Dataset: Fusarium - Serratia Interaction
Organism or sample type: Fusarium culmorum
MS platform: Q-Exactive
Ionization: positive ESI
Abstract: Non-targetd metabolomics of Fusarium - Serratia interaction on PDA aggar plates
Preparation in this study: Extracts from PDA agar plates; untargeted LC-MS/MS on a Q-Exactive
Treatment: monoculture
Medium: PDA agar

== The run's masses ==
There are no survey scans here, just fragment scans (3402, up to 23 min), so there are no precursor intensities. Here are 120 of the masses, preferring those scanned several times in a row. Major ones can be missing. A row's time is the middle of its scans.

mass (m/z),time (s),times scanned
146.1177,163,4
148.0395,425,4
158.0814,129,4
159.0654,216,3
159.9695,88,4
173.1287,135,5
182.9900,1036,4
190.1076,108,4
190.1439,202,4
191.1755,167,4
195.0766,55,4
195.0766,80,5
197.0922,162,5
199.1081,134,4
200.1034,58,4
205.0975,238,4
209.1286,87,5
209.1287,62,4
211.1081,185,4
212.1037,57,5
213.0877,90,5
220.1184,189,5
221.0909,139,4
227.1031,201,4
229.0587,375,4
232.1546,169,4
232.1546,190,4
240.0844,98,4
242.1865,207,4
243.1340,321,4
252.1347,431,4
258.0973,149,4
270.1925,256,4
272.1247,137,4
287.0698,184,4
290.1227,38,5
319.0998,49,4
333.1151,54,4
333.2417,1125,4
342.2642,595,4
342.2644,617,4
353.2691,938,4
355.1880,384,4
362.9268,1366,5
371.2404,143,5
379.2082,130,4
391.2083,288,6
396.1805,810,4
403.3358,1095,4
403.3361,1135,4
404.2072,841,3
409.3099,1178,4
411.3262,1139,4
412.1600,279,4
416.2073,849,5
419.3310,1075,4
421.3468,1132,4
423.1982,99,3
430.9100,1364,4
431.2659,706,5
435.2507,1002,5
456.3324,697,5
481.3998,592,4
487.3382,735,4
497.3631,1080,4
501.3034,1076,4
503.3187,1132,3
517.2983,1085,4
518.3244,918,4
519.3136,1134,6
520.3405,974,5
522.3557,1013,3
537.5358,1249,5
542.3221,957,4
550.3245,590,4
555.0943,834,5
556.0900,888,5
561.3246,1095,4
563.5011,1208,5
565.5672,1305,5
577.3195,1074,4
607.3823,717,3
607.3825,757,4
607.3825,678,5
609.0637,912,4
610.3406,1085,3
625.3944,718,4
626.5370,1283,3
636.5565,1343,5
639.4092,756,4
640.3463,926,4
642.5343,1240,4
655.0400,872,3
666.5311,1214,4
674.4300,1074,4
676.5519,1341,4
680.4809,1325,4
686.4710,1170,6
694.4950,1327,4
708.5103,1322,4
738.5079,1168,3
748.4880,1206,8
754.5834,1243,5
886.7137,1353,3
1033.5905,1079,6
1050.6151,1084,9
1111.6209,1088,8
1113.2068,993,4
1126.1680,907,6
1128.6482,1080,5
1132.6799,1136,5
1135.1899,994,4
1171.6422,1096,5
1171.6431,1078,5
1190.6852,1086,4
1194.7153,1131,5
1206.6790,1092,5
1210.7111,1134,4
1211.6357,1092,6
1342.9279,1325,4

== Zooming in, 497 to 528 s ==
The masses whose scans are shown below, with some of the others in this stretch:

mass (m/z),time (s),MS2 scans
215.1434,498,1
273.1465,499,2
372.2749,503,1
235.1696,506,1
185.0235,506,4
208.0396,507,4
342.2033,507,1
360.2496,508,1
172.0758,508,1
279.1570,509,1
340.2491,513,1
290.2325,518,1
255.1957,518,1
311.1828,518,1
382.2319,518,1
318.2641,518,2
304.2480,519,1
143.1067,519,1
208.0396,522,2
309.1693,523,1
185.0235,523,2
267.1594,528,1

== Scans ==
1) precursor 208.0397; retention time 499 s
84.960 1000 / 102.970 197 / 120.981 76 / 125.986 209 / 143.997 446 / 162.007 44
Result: Reads as calcium adduct ion (CaC7H10N3O2+). Estimated probability 0.80.

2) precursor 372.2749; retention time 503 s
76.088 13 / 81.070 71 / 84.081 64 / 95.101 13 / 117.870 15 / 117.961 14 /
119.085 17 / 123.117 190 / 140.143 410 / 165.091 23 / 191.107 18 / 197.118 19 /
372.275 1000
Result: Likely formula C20H37NO5 ([M+H]+, ion C20H38NO5+). Estimated probability 0.95. Class: Fatty Acyls.
Peak assignments:
- 81.070 C6H9+
- 84.081 C5H10N+
- 119.085 C9H11+
- 123.117 C9H15+
- 140.143 C9H18N+
- 165.091 C10H13O2+
- 191.107 C12H15O2+
- 197.118 C11H17O3+
- 372.275 C20H38NO5+ precursor
Chance of each structure for C20H37NO5 [M+H]+:
- COC(=O)CCCCC(O)CCCC(=O)OC1CC(C)(C)NC(C)(C)C1 (in silico), p=0.10
- COC(=O)CCCCCCC(O)CC(=O)OC1CC(C)(C)NC(C)(C)C1 (in silico), p=0.04
- not listed, p=0.86

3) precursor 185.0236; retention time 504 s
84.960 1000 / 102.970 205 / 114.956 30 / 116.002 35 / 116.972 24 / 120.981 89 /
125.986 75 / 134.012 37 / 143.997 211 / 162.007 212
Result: Reads as calcium adduct ion (CaC5H9N2O3+). Estimated probability 0.93.

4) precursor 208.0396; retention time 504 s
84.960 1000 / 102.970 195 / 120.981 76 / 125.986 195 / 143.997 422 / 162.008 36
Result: Reads as calcium adduct ion (CaC7H10N3O2+). Estimated probability 0.80.

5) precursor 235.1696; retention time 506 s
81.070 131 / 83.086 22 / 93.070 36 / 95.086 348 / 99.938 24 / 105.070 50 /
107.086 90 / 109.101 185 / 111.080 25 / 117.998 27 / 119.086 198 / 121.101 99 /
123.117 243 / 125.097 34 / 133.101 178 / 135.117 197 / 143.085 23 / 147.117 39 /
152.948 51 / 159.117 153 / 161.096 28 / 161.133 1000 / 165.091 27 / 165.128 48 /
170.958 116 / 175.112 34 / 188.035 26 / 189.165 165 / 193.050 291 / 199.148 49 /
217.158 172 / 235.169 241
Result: Ion formula C15H23O2+; adduct and structure open. Estimated probability 1.00. Class: Prenol lipids.
Peak assignments:
- 81.070 C6H9+
- 95.086 C7H11+
- 105.070 C8H9+
- 107.086 C8H11+
- 109.101 C8H13+
- 119.086 C9H11+
- 121.101 C9H13+
- 123.117 C9H15+
- 133.101 C10H13+
- 135.117 C10H15+
- 159.117 C12H15+
- 161.133 C12H17+
- 165.128 C11H17O+
- 189.165 C14H21+
- 199.148 C15H19+
- 217.158 C15H21O+
- 235.169 C15H23O2+ precursor

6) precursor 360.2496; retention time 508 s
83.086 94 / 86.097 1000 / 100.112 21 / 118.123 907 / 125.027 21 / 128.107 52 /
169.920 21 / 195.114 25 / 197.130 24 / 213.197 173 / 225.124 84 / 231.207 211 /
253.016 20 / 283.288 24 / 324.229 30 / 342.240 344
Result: Likely formula C17H33N3O5 ([M+H]+, ion C17H34N3O5+). Estimated probability 0.99. Class: Polypeptides.
Peak assignments:
- 83.086 C6H11+
- 86.097 C5H12N+
- 118.123 C6H16NO+
- 128.107 C7H14NO+
- 213.197 C12H25N2O+
- 231.207 C12H27N2O2+
- 342.240 C17H32N3O4+

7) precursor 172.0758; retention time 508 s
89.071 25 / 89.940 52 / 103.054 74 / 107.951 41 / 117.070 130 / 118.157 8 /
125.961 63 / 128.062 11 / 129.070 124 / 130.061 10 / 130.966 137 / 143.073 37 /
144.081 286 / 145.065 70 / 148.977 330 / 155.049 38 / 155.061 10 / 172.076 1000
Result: Ion formula C11H10NO+; adduct and structure open. Estimated probability 0.93.
Peak assignments:
- 103.054 C8H7+
- 117.070 C9H9+
- 129.070 C10H9+
- 143.073 C10H9N+•
- 144.081 C10H10N+
- 145.065 C10H9O+
- 155.049 C11H7O+
- 172.076 C11H10NO+ precursor

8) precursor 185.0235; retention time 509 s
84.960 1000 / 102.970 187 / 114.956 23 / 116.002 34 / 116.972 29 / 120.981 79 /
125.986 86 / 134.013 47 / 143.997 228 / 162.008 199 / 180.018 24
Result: Reads as calcium adduct ion (CaC5H9N2O3+). Estimated probability 0.93.

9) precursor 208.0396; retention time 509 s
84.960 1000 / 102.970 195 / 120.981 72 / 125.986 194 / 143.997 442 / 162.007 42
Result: Reads as calcium adduct ion (CaC7H10N3O2+). Estimated probability 0.80.

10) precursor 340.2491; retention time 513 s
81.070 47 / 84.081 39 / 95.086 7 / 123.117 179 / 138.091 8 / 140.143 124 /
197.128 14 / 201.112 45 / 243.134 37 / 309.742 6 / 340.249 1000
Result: Likely formula C19H33NO4 ([M+H]+, ion C19H34NO4+). Estimated probability 0.71.
Peak assignments:
- 81.070 C6H9+
- 84.081 C5H10N+
- 123.117 C9H15+
- 138.091 C8H12NO+
- 140.143 C9H18N+
- 201.112 C10H17O4+
- 340.249 C19H34NO4+ precursor

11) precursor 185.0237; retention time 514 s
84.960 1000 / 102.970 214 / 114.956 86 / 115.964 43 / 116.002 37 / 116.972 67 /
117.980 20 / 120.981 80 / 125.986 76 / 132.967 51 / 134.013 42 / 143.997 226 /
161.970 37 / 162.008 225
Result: Reads as calcium adduct ion (CaC5H9N2O3+). Estimated probability 0.93.

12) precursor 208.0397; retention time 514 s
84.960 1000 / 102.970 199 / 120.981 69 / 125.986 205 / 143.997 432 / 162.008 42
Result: Reads as calcium adduct ion (CaC7H10N3O2+). Estimated probability 0.80.

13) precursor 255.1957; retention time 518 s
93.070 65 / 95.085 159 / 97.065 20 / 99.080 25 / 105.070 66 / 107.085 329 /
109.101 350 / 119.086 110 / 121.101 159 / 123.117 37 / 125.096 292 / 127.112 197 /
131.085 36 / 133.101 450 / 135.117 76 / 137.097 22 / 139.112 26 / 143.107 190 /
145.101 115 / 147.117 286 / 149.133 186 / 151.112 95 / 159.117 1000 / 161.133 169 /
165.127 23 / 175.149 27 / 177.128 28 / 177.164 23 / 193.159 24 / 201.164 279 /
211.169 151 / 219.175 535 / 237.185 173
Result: Ion formula C15H27O3+; adduct and structure open. Estimated probability 1.00.
Peak assignments:
- 93.070 C7H9+
- 95.085 C7H11+
- 105.070 C8H9+
- 107.085 C8H11+
- 109.101 C8H13+
- 119.086 C9H11+
- 121.101 C9H13+
- 125.096 C8H13O+
- 127.112 C8H15O+
- 133.101 C10H13+
- 135.117 C10H15+
- 143.107 C8H15O2+
- 149.133 C11H17+
- 151.112 C10H15O+
- 159.117 C12H15+
- 161.133 C12H17+
- 201.164 C15H21+
- 211.169 C13H23O2+
- 219.175 C15H23O+
- 237.185 C15H25O2+

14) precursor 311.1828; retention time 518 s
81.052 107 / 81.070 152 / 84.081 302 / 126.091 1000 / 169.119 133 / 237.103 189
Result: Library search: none. No confident formula. Fragments with one fitting formula: 84.081 C5H10N+, 81.070 C6H9+. Commonly read as 84.081 (lysine or pipecolate immonium), though other structures fit.

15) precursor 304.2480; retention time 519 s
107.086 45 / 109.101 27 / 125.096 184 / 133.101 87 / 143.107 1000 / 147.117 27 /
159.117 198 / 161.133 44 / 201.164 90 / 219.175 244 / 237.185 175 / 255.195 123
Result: Tentative composition C16H34NO4+. Estimated probability 0.69.
Peak assignments:
- 107.086 C8H11+
- 125.096 C8H13O+
- 133.101 C10H13+
- 143.107 C8H15O2+
- 159.117 C12H15+
- 161.133 C12H17+
- 201.164 C15H21+
- 219.175 C15H23O+
- 237.185 C15H25O2+
- 255.195 C15H27O3+

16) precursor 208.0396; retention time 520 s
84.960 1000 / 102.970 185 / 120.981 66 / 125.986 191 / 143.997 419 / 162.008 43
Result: Reads as calcium adduct ion (CaC7H10N3O2+). Estimated probability 0.80.

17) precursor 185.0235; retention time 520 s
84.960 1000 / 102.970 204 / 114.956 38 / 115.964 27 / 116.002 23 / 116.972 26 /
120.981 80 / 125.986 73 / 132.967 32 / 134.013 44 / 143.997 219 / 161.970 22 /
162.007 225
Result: Reads as calcium adduct ion (CaC5H9N2O3+). Estimated probability 0.93.

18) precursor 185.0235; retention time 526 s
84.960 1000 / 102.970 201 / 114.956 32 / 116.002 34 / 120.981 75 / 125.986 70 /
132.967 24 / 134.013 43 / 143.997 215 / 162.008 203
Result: Reads as calcium adduct ion (CaC5H9N2O3+). Estimated probability 0.93.

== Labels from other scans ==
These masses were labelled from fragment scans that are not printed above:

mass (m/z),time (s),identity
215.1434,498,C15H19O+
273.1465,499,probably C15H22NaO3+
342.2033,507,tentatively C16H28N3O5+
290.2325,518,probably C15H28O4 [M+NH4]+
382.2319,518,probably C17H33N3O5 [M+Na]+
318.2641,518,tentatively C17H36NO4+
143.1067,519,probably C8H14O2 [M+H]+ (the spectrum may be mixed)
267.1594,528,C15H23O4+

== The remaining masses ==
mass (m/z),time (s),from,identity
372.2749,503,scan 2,probably C20H37NO5 [M+H]+
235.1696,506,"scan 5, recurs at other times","C15H23O2+ (perhaps background, or a peak's tail)"
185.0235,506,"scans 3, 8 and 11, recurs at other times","probably a calcium adduct ion (perhaps background, or a peak's tail)"
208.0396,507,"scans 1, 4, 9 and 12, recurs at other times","probably a calcium adduct ion (perhaps background, or a peak's tail)"
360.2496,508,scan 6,probably C17H33N3O5 [M+H]+
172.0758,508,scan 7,C11H10NO+
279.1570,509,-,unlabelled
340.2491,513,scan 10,probably C19H33NO4 [M+H]+
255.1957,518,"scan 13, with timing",probably [M+H-H2O]+ of the molecule that gives 290.2325 (C15H28O4)
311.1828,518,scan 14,unlabelled
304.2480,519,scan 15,tentatively C16H34NO4+
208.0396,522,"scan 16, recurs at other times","probably a calcium adduct ion (perhaps background, or a peak's tail)"
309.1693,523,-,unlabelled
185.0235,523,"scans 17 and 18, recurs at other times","probably a calcium adduct ion (perhaps background, or a peak's tail)"

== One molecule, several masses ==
- At 518 s, 2 masses probably come from one molecule, C15H28O4: 290.2325 [M+NH4]+ and 255.1957 [M+H-H2O]+.